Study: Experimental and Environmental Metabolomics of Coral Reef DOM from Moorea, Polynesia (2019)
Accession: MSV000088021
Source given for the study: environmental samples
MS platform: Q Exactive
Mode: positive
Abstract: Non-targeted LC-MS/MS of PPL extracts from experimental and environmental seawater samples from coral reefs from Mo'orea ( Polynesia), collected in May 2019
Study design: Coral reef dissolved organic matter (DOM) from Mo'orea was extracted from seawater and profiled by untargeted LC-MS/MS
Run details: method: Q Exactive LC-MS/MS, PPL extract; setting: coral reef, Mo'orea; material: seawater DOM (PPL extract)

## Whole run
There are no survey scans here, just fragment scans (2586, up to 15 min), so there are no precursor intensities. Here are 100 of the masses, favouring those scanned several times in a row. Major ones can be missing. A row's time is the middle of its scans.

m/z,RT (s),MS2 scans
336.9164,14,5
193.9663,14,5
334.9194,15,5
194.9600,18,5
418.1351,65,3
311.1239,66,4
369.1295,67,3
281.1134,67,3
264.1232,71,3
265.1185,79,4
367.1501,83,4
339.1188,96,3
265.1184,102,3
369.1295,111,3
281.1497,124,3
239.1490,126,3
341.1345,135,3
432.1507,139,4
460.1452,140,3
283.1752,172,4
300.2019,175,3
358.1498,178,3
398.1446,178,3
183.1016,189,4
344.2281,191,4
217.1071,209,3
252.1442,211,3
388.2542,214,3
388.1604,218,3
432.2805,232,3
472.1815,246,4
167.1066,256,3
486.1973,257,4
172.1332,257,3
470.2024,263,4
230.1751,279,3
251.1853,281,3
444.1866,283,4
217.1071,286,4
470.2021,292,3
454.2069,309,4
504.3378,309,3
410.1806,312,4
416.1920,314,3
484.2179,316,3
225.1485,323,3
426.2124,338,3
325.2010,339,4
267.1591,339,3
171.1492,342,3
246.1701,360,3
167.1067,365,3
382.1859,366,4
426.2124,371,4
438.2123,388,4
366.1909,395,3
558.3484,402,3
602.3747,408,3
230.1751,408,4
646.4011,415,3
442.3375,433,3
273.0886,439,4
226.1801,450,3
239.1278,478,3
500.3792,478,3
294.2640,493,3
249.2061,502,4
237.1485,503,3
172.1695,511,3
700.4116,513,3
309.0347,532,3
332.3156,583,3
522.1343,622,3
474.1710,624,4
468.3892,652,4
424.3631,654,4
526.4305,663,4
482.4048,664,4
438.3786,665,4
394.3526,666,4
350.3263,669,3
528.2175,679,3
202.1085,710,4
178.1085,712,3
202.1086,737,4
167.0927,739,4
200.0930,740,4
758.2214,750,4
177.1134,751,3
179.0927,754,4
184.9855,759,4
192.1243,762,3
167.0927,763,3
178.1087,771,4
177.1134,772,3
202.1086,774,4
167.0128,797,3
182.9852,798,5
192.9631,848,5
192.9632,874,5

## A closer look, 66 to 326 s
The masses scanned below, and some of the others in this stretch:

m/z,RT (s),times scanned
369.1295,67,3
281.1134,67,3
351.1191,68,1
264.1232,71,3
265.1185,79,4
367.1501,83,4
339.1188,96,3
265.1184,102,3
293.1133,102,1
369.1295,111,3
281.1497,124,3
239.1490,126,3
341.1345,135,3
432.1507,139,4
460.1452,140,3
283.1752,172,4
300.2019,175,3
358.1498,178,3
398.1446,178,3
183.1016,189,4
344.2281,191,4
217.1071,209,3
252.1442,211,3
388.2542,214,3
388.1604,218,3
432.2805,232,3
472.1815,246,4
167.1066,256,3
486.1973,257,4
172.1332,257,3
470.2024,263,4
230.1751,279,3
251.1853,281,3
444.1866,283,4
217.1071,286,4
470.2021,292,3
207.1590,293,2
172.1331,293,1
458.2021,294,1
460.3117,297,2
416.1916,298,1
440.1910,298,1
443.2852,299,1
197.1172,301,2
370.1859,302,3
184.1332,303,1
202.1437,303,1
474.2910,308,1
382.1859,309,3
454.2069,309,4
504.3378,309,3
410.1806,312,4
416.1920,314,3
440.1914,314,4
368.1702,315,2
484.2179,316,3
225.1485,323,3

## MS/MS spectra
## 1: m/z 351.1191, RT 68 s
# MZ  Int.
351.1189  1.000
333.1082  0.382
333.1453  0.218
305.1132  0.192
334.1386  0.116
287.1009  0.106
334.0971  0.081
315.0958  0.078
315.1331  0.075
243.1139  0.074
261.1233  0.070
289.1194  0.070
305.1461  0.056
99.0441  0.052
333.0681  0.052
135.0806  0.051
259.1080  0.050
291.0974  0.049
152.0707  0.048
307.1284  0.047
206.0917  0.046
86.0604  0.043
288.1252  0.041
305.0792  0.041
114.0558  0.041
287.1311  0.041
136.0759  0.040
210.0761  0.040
Tentative composition C16H19N2O7+. This ion alone may not settle the call. Confidence 0.71.
Peak assignments: 351.1189 = C16H19N2O7+ precursor | 333.1082 = C16H17N2O6+ (loss of H2O) | 307.1284 = C15H19N2O5+ (loss of CO2) | 305.1132 = C15H17N2O5+ (loss of CH2O2) | 291.0974 = C14H15N2O5+ (loss of C2H4O2) | 287.1009 = C12H17NO7+• | 261.1233 = C14H17N2O3+ (loss of C2H2O4) | 259.1080 = C14H15N2O3+ (loss of C2H4O4) | 210.0761 = C10H12NO4+ (loss of C6H7NO3) | 152.0707 = C8H10NO2+ (loss of C8H9NO5) | 136.0759 = C8H10NO+ | 135.0806 = C9H11O+ | 114.0558 = C5H8NO2+ | 99.0441 = C5H7O2+ | 86.0604 = C4H8NO+

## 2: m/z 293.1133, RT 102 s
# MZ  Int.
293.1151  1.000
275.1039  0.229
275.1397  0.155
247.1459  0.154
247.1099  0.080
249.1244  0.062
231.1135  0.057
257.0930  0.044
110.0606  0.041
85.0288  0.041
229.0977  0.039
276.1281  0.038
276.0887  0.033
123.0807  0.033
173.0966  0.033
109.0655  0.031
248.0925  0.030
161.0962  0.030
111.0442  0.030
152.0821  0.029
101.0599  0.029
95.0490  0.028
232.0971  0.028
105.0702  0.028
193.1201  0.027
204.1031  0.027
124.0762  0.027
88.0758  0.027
Mass differences fit H2O to 275.1039, 2 H2O to 257.0930, CO2 to 249.1244, CH2O2 + H2O to 229.0977. Low-mass fragments fit 152.0821 C7H10N3O+, 123.0807 C8H11O+, 111.0442 C6H7O2+, 105.0702 C8H9+, 101.0599 C5H9O2+, 95.0490 C6H7O+, 88.0758 C4H10NO+, 85.0288 C4H5O2+.

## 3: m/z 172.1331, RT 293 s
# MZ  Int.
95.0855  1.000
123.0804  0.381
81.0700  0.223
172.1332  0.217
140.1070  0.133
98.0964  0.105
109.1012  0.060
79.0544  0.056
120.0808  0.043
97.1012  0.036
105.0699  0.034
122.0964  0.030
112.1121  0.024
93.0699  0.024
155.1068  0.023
Ion formula C9H18NO2+; adduct and structure open. Confidence 0.97.
Peak assignments: 172.1332 = C9H18NO2+ precursor | 140.1070 = C8H14NO+ (loss of CH4O) | 123.0804 = C8H11O+ | 120.0808 = C8H10N+ | 109.1012 = C8H13+ (loss of CH5NO2) | 98.0964 = C6H12N+ (loss of C3H6O2) | 95.0855 = C7H11+ (loss of C2H7NO2) | 81.0700 = C6H9+ (loss of C3H9NO2) | 79.0544 = C6H7+

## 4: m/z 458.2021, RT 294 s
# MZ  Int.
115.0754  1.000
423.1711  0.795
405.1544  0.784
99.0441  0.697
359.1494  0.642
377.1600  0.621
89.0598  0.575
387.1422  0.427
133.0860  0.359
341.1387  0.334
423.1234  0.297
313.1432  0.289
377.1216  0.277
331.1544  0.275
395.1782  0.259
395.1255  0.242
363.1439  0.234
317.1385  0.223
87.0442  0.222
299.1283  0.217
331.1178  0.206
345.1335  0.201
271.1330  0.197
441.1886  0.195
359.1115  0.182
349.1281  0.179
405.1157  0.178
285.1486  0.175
Ion formula C21H32NO10+; adduct and structure open. Confidence 0.99.
Peak assignments: 405.1544 = C21H25O8+ (loss of 2 H2O + NH3) | 377.1600 = C20H25O7+ | 363.1439 = C19H23O7+ | 359.1494 = C20H23O6+ | 349.1281 = C18H21O7+ | 345.1335 = C19H21O6+ | 341.1387 = C20H21O5+ | 331.1544 = C19H23O5+ | 331.1178 = C18H19O6+ | 317.1385 = C18H21O5+ | 313.1432 = C19H21O4+ | 299.1283 = C18H19O4+ | 285.1486 = C18H21O3+ | 133.0860 = C6H13O3+ | 115.0754 = C6H11O2+ | 99.0441 = C5H7O2+ | 89.0598 = C4H9O2+ | 87.0442 = C4H7O2+

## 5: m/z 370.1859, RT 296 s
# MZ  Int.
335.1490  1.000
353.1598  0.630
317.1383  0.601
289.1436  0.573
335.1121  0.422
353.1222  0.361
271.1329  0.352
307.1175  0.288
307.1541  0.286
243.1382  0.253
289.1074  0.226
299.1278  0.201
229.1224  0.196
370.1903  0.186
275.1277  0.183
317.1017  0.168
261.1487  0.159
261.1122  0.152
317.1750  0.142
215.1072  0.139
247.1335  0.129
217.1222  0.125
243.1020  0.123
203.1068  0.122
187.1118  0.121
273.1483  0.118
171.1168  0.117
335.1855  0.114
C18H28NO7+; most likely C18H24O7 as [M+NH4]+. No structure assigned. Confidence 0.99.
Peak assignments: 370.1903 = C18H28NO7+ precursor | 353.1598 = C18H25O7+ (loss of NH3) | 335.1490 = C18H23O6+ (loss of H2O + NH3) | 317.1383 = C18H21O5+ (loss of 2 H2O + NH3) | 307.1541 = C17H23O5+ (loss of CH5NO2) | 307.1175 = C16H19O6+ | 299.1278 = C18H19O4+ | 289.1436 = C17H21O4+ | 289.1074 = C16H17O5+ | 275.1277 = C16H19O4+ | 273.1483 = C17H21O3+ | 271.1329 = C17H19O3+ | 261.1487 = C16H21O3+ (loss of C2H7NO4) | 261.1122 = C15H17O4+ | 247.1335 = C15H19O3+ (loss of C3H9NO4) | 243.1382 = C16H19O2+ | 243.1020 = C15H15O3+ | 229.1224 = C15H17O2+ | 217.1222 = C14H17O2+ (loss of C4H11NO5) | 203.1068 = C13H15O2+ (loss of C5H13NO5) | 187.1118 = C13H15O+ (loss of C5H13NO6) | 171.1168 = C13H15+ (loss of C5H13NO7)

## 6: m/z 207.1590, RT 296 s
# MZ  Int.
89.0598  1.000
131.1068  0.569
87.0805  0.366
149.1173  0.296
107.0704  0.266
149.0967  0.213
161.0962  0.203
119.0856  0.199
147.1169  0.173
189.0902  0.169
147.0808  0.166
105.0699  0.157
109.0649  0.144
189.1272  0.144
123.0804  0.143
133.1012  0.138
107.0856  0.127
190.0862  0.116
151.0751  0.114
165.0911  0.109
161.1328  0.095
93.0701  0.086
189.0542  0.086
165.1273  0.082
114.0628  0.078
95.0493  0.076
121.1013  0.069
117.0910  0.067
C10H23O4+; most likely C10H22O4 as [M+H]+. No structure assigned. Confidence 0.98. Class: Organooxygen compounds.
Peak assignments: 149.1173 = C7H17O3+ (loss of C3H6O) | 131.1068 = C7H15O2+ (loss of C3H8O2) | 123.0804 = C8H11O+ | 121.1013 = C9H13+ | 119.0856 = C9H11+ | 117.0910 = C6H13O2+ (loss of C4H10O2) | 109.0649 = C7H9O+ | 107.0856 = C8H11+ | 107.0704 = C4H11O3+ (loss of C6H12O) | 105.0699 = C8H9+ | 95.0493 = C6H7O+ | 93.0701 = C7H9+ | 89.0598 = C4H9O2+ (loss of C6H14O2) | 87.0805 = C5H11O+ (loss of C5H12O3)

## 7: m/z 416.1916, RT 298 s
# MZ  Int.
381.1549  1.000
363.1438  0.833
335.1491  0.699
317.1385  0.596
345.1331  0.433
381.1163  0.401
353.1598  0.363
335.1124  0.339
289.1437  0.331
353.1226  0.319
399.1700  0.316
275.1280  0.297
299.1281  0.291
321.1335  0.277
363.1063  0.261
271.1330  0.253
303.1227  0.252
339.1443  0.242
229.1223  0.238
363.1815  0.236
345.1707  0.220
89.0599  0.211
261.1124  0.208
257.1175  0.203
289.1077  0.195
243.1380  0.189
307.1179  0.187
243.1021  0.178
C19H30NO9+; most likely C19H26O9 as [M+NH4]+. No structure assigned. Confidence 0.91.
Peak assignments: 381.1549 = C19H25O8+ (loss of H2O + NH3) | 363.1438 = C19H23O7+ (loss of 2 H2O + NH3) | 353.1598 = C18H25O7+ (loss of CH5NO2) | 353.1226 = C17H21O8+ | 345.1331 = C19H21O6+ | 339.1443 = C17H23O7+ (loss of C2H7NO2) | 335.1491 = C18H23O6+ | 335.1124 = C17H19O7+ | 321.1335 = C17H21O6+ | 317.1385 = C18H21O5+ | 307.1179 = C16H19O6+ | 303.1227 = C17H19O5+ | 299.1281 = C18H19O4+ | 289.1437 = C17H21O4+ | 289.1077 = C16H17O5+ | 275.1280 = C16H19O4+ | 271.1330 = C17H19O3+ | 257.1175 = C16H17O3+ | 243.1380 = C16H19O2+ | 89.0599 = C4H9O2+

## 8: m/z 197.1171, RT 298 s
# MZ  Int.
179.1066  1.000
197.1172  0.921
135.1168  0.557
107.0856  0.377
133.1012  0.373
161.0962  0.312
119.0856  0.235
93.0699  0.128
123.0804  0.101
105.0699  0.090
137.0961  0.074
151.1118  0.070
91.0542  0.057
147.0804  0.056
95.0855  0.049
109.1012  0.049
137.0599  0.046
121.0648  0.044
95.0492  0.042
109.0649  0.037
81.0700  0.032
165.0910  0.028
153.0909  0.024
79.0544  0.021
Level 2: Loliolide | C11H16O3 | [M+H]+ | C1(=O)C=C2C(C)(C)CC(O)CC2(C)O1. (Organoheterocyclic compounds > Benzofurans).
Peak assignments: 197.1172 = C11H17O3+ precursor | 179.1066 = C11H15O2+ (loss of H2O) | 161.0962 = C11H13O+ (loss of 2 H2O) | 151.1118 = C10H15O+ (loss of CH2O2) | 137.0961 = C9H13O+ (loss of C2H4O2) | 137.0599 = C8H9O2+ (loss of C3H8O) | 135.1168 = C10H15+ (loss of CH2O3) | 133.1012 = C10H13+ (loss of CH2O2 + H2O) | 123.0804 = C8H11O+ (loss of C3H6O2) | 121.0648 = C8H9O+ (loss of C3H8O2) | 119.0856 = C9H11+ (loss of C2H6O3) | 109.1012 = C8H13+ (loss of C3H4O3) | 109.0649 = C7H9O+ (loss of C4H8O2) | 107.0856 = C8H11+ (loss of C3H6O3) | 105.0699 = C8H9+ (loss of C3H8O3) | 95.0855 = C7H11+ (loss of C4H6O3) | 95.0492 = C6H7O+ (loss of C5H10O2) | 93.0699 = C7H9+ (loss of C4H8O3) | 91.0542 = C7H7+ (loss of C4H10O3) | 81.0700 = C6H9+ (loss of C5H8O3) | 79.0544 = C6H7+ (loss of C5H10O3)

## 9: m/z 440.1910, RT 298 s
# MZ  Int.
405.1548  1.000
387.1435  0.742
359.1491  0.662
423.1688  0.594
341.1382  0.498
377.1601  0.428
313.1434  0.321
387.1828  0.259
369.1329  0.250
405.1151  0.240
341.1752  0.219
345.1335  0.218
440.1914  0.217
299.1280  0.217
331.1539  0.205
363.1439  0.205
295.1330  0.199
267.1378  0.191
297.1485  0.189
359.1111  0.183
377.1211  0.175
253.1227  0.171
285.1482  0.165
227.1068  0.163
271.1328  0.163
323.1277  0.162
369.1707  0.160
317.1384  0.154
C21H30NO9+; most likely C21H26O9 as [M+NH4]+. No structure assigned. Confidence 0.96.
Peak assignments: 440.1914 = C21H30NO9+ precursor | 405.1548 = C21H25O8+ (loss of H2O + NH3) | 387.1435 = C21H23O7+ (loss of 2 H2O + NH3) | 377.1601 = C20H25O7+ (loss of CH5NO2) | 369.1329 = C21H21O6+ | 363.1439 = C19H23O7+ (loss of C2H7NO2) | 359.1491 = C20H23O6+ | 345.1335 = C19H21O6+ | 341.1382 = C20H21O5+ | 331.1539 = C19H23O5+ (loss of C2H7NO4) | 323.1277 = C20H19O4+ | 317.1384 = C18H21O5+ (loss of C3H9NO4) | 313.1434 = C19H21O4+ | 299.1280 = C18H19O4+ | 297.1485 = C19H21O3+ | 295.1330 = C19H19O3+ | 285.1482 = C18H21O3+ (loss of C3H9NO6) | 271.1328 = C17H19O3+ (loss of C4H11NO6) | 267.1378 = C18H19O2+ | 227.1068 = C15H15O2+

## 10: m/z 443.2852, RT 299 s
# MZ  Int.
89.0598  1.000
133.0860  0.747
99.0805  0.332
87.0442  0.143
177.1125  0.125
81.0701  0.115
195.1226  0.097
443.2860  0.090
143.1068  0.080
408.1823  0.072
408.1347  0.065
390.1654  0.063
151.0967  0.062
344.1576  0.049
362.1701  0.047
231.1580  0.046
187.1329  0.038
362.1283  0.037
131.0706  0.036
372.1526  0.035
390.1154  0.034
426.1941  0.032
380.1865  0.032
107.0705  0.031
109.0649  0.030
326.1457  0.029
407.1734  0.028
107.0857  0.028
C20H43O10+; most likely C20H42O10 as [M+H]+. No structure assigned. Confidence 0.96. Class: Organooxygen compounds.
Peak assignments: 443.2860 = C20H43O10+ precursor | 195.1226 = C8H19O5+ | 177.1125 = C8H17O4+ | 151.0967 = C6H15O4+ | 143.1068 = C8H15O2+ | 133.0860 = C6H13O3+ | 99.0805 = C6H11O+ | 89.0598 = C4H9O2+ | 87.0442 = C4H7O2+ | 81.0701 = C6H9+
Chance of each structure for C20H42O10 [M+H]+: 0.08 CCC(CO)(COCCOCCOCCO)COCCOCCOCCOCCO (in silico) | 0.07 CCC(COCCOCCO)(COCCOCCO)COCCOCCOCCO | 0.04 CCC(O)COCCOCCOCCOCCOCCOCCOCCOCCO | 0.03 OCCOCCOCCOCCOCCCCC(O)COCCOCCOCCO (in silico) | 0.78 other

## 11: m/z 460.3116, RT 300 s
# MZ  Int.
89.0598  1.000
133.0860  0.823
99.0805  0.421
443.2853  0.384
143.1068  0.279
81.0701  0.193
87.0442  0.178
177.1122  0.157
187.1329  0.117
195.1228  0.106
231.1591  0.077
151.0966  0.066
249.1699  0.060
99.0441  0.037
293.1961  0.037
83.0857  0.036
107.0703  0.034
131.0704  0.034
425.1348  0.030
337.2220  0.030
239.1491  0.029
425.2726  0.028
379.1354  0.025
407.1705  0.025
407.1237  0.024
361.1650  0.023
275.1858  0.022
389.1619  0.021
Comes out with scan 10, and the two masses fit one molecule, C20H42O10, as [M+H]+ there and [M+NH4]+ here. So this ion is probably C20H46NO10+.
Peak assignments: 443.2853 = C20H43O10+ (loss of NH3) | 249.1699 = C12H25O5+ | 231.1591 = C12H23O4+ | 195.1228 = C8H19O5+ | 187.1329 = C10H19O3+ | 177.1122 = C8H17O4+ | 151.0966 = C6H15O4+ | 143.1068 = C8H15O2+ | 133.0860 = C6H13O3+ | 99.0805 = C6H11O+ | 89.0598 = C4H9O2+ | 87.0442 = C4H7O2+ | 81.0701 = C6H9+

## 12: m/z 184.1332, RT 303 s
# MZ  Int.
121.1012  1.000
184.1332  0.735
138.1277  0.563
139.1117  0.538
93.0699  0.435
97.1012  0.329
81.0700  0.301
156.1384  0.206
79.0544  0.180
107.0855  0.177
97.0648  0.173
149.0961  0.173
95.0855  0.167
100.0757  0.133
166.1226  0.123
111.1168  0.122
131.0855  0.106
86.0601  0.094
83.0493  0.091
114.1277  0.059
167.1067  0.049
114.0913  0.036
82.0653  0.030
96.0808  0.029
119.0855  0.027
Level 3: related to the [M+H-H2O]+ ion of Sebacic acid, O=C(O)CCCCCCCCC(=O)O, with +HN -O (-0.9840 Da). Ion formula C10H18NO2+. Treat the relationship as a lead only.
Peak assignments: 184.1332 = C10H18NO2+ precursor | 167.1067 = C10H15O2+ (loss of NH3) | 166.1226 = C10H16NO+ (loss of H2O) | 156.1384 = C9H18NO+ (loss of CO) | 149.0961 = C10H13O+ (loss of H2O + NH3) | 139.1117 = C9H15O+ (loss of CH3NO) | 138.1277 = C9H16N+ (loss of CH2O2) | 131.0855 = C10H11+ (loss of 2 H2O + NH3) | 121.1012 = C9H13+ (loss of CH5NO2) | 119.0855 = C9H11+ | 111.1168 = C8H15+ (loss of C2H3NO2) | 107.0855 = C8H11+ (loss of C2H7NO2) | 97.1012 = C7H13+ (loss of C3H5NO2) | 97.0648 = C6H9O+ (loss of C4H9NO) | 96.0808 = C6H10N+ (loss of C4H8O2) | 95.0855 = C7H11+ (loss of C3H7NO2) | 93.0699 = C7H9+ (loss of C3H9NO2) | 83.0493 = C5H7O+ (loss of C5H11NO) | 82.0653 = C5H8N+ (loss of C5H10O2) | 81.0700 = C6H9+ (loss of C4H9NO2) | 79.0544 = C6H7+ (loss of C4H11NO2)

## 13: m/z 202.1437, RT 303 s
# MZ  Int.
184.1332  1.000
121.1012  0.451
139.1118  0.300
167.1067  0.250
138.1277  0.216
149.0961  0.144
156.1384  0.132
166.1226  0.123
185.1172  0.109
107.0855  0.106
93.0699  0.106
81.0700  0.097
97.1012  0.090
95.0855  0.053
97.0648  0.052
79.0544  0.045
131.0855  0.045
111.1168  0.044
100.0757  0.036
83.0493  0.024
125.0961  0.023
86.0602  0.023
[M+H]+ of C10H19NO3; best candidate, uncertain: 10-amino-10-oxodecanoic acid, NC(=O)CCCCCCCCC(=O)O. Confidence 0.62. Class: Fatty Acyls.
Peak assignments: 185.1172 = C10H17O3+ (loss of NH3) | 184.1332 = C10H18NO2+ (loss of H2O) | 167.1067 = C10H15O2+ (loss of H2O + NH3) | 166.1226 = C10H16NO+ (loss of 2 H2O) | 156.1384 = C9H18NO+ (loss of CH2O2) | 149.0961 = C10H13O+ (loss of 2 H2O + NH3) | 139.1118 = C9H15O+ (loss of CH5NO2) | 138.1277 = C9H16N+ (loss of CH2O2 + H2O) | 131.0855 = C10H11+ | 121.1012 = C9H13+ | 111.1168 = C8H15+ (loss of C2H5NO3) | 107.0855 = C8H11+ | 97.1012 = C7H13+ (loss of C3H7NO3) | 97.0648 = C6H9O+ (loss of C4H11NO2) | 95.0855 = C7H11+ (loss of C3H9NO3) | 93.0699 = C7H9+ | 81.0700 = C6H9+ (loss of C4H11NO3) | 79.0544 = C6H7+
Chance of each structure for C10H19NO3 [M+H]+: 0.62 10-amino-10-oxodecanoic acid, NC(=O)CCCCCCCCC(=O)O | 0.08 8-amino-3,6-dimethyl-8-oxooctanoic acid, CC(CCC(C)CC(=O)O)CC(N)=O | 0.30 other

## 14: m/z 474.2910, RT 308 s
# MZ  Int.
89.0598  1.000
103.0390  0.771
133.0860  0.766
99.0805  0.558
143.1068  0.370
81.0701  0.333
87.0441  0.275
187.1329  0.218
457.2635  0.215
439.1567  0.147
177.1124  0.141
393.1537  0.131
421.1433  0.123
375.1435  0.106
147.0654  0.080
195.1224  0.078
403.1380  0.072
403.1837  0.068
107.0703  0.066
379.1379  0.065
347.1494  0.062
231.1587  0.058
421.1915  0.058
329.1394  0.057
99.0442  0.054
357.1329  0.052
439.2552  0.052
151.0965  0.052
C20H44NO11+; most likely C20H40O11 as [M+NH4]+. No structure assigned. Confidence 0.97.
Peak assignments: 457.2635 = C20H41O11+ (loss of NH3) | 439.2552 = C20H39O10+ (loss of H2O + NH3) | 231.1587 = C12H23O4+ | 195.1224 = C8H19O5+ | 187.1329 = C10H19O3+ | 177.1124 = C8H17O4+ | 151.0965 = C6H15O4+ | 147.0654 = C6H11O4+ | 143.1068 = C8H15O2+ | 133.0860 = C6H13O3+ | 107.0703 = C4H11O3+ | 103.0390 = C4H7O3+ | 99.0805 = C6H11O+ | 99.0442 = C5H7O2+ | 89.0598 = C4H9O2+ | 87.0441 = C4H7O2+ | 81.0701 = C6H9+

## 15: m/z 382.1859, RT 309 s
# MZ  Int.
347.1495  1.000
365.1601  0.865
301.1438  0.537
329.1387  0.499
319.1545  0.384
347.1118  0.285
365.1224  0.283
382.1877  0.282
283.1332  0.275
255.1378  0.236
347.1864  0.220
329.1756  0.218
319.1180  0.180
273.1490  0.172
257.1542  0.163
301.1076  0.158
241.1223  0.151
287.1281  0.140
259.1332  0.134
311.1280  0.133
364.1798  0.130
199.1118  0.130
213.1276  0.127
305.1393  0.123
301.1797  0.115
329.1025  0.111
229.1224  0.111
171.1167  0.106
C19H28NO7+; most likely C19H24O7 as [M+NH4]+. No structure assigned. Confidence 0.98.
Peak assignments: 382.1877 = C19H28NO7+ precursor | 365.1601 = C19H25O7+ (loss of NH3) | 347.1495 = C19H23O6+ (loss of H2O + NH3) | 329.1387 = C19H21O5+ (loss of 2 H2O + NH3) | 319.1545 = C18H23O5+ (loss of CH5NO2) | 319.1180 = C17H19O6+ | 311.1280 = C19H19O4+ | 305.1393 = C17H21O5+ (loss of C2H7NO2) | 301.1438 = C18H21O4+ | 301.1076 = C17H17O5+ | 287.1281 = C17H19O4+ | 283.1332 = C18H19O3+ | 273.1490 = C17H21O3+ (loss of C2H7NO4) | 259.1332 = C16H19O3+ (loss of C3H9NO4) | 257.1542 = C17H21O2+ (loss of C2H7NO5) | 255.1378 = C17H19O2+ | 241.1223 = C16H17O2+ | 229.1224 = C15H17O2+ (loss of C4H11NO5) | 213.1276 = C15H17O+ (loss of C4H11NO6) | 199.1118 = C14H15O+ (loss of C5H13NO6) | 171.1167 = C13H15+

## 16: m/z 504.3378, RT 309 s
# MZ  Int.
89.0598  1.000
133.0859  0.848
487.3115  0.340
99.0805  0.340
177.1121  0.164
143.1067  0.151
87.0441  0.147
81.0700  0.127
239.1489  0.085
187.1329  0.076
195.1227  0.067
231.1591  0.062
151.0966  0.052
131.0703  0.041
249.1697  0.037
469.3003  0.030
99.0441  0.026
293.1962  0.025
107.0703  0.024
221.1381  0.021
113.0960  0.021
C22H50NO11+; most likely C22H46O11 as [M+NH4]+. No structure assigned. Confidence 1.00. Class: Organooxygen compounds.
Peak assignments: 487.3115 = C22H47O11+ (loss of NH3) | 239.1489 = C10H23O6+ | 231.1591 = C12H23O4+ | 195.1227 = C8H19O5+ | 187.1329 = C10H19O3+ | 177.1121 = C8H17O4+ | 151.0966 = C6H15O4+ | 143.1067 = C8H15O2+ | 133.0859 = C6H13O3+ | 131.0703 = C6H11O3+ | 99.0805 = C6H11O+ | 89.0598 = C4H9O2+ | 87.0441 = C4H7O2+ | 81.0700 = C6H9+

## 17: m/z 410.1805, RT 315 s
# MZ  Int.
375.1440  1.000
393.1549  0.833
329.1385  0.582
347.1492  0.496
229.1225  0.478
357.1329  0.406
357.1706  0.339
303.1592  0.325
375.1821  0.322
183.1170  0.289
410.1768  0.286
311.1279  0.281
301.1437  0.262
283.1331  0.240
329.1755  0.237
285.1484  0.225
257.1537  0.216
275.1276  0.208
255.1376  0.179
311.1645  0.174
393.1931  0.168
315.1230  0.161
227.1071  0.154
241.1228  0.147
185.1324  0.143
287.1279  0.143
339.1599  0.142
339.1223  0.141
C20H28NO8+; most likely C20H24O8 as [M+NH4]+. No structure assigned. Confidence 0.96.
Peak assignments: 410.1768 = C20H28NO8+ precursor | 393.1549 = C20H25O8+ (loss of NH3) | 375.1440 = C20H23O7+ (loss of H2O + NH3) | 357.1329 = C20H21O6+ (loss of 2 H2O + NH3) | 347.1492 = C19H23O6+ (loss of CH5NO2) | 339.1223 = C20H19O5+ | 329.1385 = C19H21O5+ | 315.1230 = C18H19O5+ | 311.1279 = C19H19O4+ | 303.1592 = C18H23O4+ (loss of C2H5NO4) | 301.1437 = C18H21O4+ (loss of C2H7NO4) | 287.1279 = C17H19O4+ (loss of C3H9NO4) | 285.1484 = C18H21O3+ (loss of C2H7NO5) | 283.1331 = C18H19O3+ | 275.1276 = C16H19O4+ (loss of C4H9NO4) | 257.1537 = C17H21O2+ (loss of C3H7NO6) | 255.1376 = C17H19O2+ (loss of C3H9NO6) | 241.1228 = C16H17O2+ (loss of C4H11NO6) | 229.1225 = C15H17O2+ (loss of C5H11NO6) | 227.1071 = C15H15O2+ (loss of C5H13NO6) | 185.1324 = C14H17+ | 183.1170 = C14H15+

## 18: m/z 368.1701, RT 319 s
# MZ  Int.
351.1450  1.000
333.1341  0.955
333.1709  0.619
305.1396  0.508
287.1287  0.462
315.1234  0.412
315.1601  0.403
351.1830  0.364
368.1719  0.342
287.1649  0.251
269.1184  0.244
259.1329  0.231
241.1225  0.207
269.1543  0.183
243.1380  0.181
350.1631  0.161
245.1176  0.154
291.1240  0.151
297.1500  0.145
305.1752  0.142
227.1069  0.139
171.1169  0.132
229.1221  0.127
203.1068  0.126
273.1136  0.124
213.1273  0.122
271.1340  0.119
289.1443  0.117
C18H26NO7+; most likely C18H22O7 as [M+NH4]+. No structure assigned. Confidence 0.98.
Peak assignments: 368.1719 = C18H26NO7+ precursor | 351.1450 = C18H23O7+ (loss of NH3) | 333.1341 = C18H21O6+ (loss of H2O + NH3) | 315.1234 = C18H19O5+ (loss of 2 H2O + NH3) | 289.1443 = C17H21O4+ (loss of CH5NO3) | 287.1287 = C17H19O4+ | 259.1329 = C16H19O3+ (loss of C2H7NO4) | 245.1176 = C15H17O3+ (loss of C3H9NO4) | 243.1380 = C16H19O2+ (loss of C2H7NO5) | 241.1225 = C16H17O2+ | 229.1221 = C15H17O2+ (loss of C3H9NO5) | 227.1069 = C15H15O2+ | 213.1273 = C15H17O+ (loss of C3H9NO6) | 203.1068 = C13H15O2+ (loss of C5H11NO5) | 171.1169 = C13H15+ (loss of C5H11NO7)

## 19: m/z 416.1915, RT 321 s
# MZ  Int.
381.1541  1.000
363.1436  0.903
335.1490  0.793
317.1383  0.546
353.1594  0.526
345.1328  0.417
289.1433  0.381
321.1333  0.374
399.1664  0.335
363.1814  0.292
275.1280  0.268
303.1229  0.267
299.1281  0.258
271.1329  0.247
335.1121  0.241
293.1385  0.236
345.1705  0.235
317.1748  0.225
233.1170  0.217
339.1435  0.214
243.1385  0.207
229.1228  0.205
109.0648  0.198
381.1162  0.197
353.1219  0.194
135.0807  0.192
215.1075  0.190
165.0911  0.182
C19H30NO9+; most likely C19H26O9 as [M+NH4]+. No structure assigned. Confidence 0.91.
Peak assignments: 381.1541 = C19H25O8+ (loss of H2O + NH3) | 363.1436 = C19H23O7+ (loss of 2 H2O + NH3) | 353.1594 = C18H25O7+ (loss of CH5NO2) | 345.1328 = C19H21O6+ | 339.1435 = C17H23O7+ (loss of C2H7NO2) | 335.1490 = C18H23O6+ | 335.1121 = C17H19O7+ | 321.1333 = C17H21O6+ | 317.1383 = C18H21O5+ | 303.1229 = C17H19O5+ | 299.1281 = C18H19O4+ | 293.1385 = C16H21O5+ (loss of C3H9NO4) | 289.1433 = C17H21O4+ | 275.1280 = C16H19O4+ | 271.1329 = C17H19O3+ | 243.1385 = C16H19O2+ | 233.1170 = C14H17O3+ (loss of C5H13NO6) | 215.1075 = C14H15O2+ | 165.0911 = C10H13O2+ | 135.0807 = C9H11O+ | 109.0648 = C7H9O+

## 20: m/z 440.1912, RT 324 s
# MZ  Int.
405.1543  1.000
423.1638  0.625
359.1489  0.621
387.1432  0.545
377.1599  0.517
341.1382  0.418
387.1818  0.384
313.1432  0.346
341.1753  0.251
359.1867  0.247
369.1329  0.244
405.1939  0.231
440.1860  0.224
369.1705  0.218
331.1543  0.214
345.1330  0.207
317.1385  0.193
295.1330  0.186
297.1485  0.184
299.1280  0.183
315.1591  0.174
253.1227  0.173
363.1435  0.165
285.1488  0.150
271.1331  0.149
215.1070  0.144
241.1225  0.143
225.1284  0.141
C21H30NO9+; most likely C21H26O9 as [M+NH4]+. No structure assigned. Confidence 0.98.
Peak assignments: 423.1638 = C21H27O9+ (loss of NH3) | 405.1543 = C21H25O8+ (loss of H2O + NH3) | 387.1432 = C21H23O7+ (loss of 2 H2O + NH3) | 377.1599 = C20H25O7+ (loss of CH5NO2) | 369.1329 = C21H21O6+ | 363.1435 = C19H23O7+ (loss of C2H7NO2) | 359.1489 = C20H23O6+ | 345.1330 = C19H21O6+ | 341.1382 = C20H21O5+ | 331.1543 = C19H23O5+ (loss of C2H7NO4) | 317.1385 = C18H21O5+ (loss of C3H9NO4) | 315.1591 = C19H23O4+ (loss of C2H7NO5) | 313.1432 = C19H21O4+ | 299.1280 = C18H19O4+ | 297.1485 = C19H21O3+ | 295.1330 = C19H19O3+ | 285.1488 = C18H21O3+ (loss of C3H9NO6) | 271.1331 = C17H19O3+ (loss of C4H11NO6) | 241.1225 = C16H17O2+ (loss of C5H13NO7) | 225.1284 = C16H17O+ | 215.1070 = C14H15O2+

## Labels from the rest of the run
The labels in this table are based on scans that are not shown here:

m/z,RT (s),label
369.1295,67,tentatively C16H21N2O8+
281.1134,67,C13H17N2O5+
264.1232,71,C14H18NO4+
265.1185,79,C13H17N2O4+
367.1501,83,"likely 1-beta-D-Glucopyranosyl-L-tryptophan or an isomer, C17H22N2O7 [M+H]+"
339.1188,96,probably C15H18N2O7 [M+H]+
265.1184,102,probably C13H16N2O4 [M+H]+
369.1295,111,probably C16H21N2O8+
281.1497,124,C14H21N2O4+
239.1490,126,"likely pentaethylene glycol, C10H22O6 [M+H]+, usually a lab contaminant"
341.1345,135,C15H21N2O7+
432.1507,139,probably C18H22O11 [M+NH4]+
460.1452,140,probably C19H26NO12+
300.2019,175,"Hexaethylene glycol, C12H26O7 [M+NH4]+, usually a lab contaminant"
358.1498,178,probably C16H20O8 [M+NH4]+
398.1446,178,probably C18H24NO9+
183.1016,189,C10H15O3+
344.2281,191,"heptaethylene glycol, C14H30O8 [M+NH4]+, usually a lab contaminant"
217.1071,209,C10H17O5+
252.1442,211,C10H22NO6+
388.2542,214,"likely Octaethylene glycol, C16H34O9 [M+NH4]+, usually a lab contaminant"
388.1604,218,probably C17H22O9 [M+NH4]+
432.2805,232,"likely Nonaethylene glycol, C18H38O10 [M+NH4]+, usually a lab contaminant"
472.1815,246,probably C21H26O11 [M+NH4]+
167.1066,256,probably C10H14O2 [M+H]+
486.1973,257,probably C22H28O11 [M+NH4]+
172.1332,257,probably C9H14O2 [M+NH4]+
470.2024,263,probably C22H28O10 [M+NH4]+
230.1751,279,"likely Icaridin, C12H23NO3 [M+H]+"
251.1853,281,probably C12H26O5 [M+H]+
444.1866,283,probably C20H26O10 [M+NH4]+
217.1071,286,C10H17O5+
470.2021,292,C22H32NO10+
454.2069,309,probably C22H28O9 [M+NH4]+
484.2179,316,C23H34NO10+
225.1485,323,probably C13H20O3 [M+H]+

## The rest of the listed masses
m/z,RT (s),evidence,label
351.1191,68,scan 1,tentatively C16H19N2O7+
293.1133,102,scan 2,no label
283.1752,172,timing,"probably [M+H]+ of the molecule that gives 300.2019 (Hexaethylene glycol), usually a lab contaminant"
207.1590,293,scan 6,probably C10H22O4 [M+H]+
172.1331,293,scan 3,C9H18NO2+
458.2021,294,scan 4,C21H32NO10+
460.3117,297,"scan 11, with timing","probably [M+NH4]+ of the molecule that gives 443.2852 (C20H42O10), in a PEG-type series, so probably a contaminant"
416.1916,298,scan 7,probably C19H26O9 [M+NH4]+
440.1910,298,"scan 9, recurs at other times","probably C21H26O9 [M+NH4]+ (perhaps background, or a peak's tail)"
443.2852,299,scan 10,"probably C20H42O10 [M+H]+, in a PEG-type series, so probably a contaminant"
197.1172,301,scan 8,"putatively Loliolide, C11H16O3 [M+H]+"
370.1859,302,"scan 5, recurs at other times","probably C18H24O7 [M+NH4]+ (perhaps background, or a peak's tail)"
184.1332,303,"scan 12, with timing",probably [M+H-H2O]+ of the molecule that gives 202.1437 (tentatively 10-amino-10-oxodecanoic acid)
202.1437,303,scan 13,"tentatively 10-amino-10-oxodecanoic acid, C10H19NO3 [M+H]+"
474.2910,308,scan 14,probably C20H40O11 [M+NH4]+
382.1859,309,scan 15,probably C19H24O7 [M+NH4]+
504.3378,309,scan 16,"probably C22H46O11 [M+NH4]+, in a PEG-type series, so probably a contaminant"
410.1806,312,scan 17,probably C20H24O8 [M+NH4]+
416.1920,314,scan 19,probably C19H26O9 [M+NH4]+
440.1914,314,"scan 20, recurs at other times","probably C21H26O9 [M+NH4]+ (perhaps background, or a peak's tail)"
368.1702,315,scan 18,probably C18H22O7 [M+NH4]+

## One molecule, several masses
- At 175 s, 2 masses probably come from one molecule, Hexaethylene glycol (C12H26O7), usually a lab contaminant: 300.2019 [M+NH4]+ and 283.1752 [M+H]+.
- At 299 s, 2 masses probably come from one molecule, C20H42O10, in a PEG-type series, so probably a contaminant: 443.2852 [M+H]+ and 460.3117 [M+NH4]+.
- At 303 s, 2 masses probably come from one molecule, tentatively 10-amino-10-oxodecanoic acid (C10H19NO3): 202.1437 [M+H]+ and 184.1332 [M+H-H2O]+.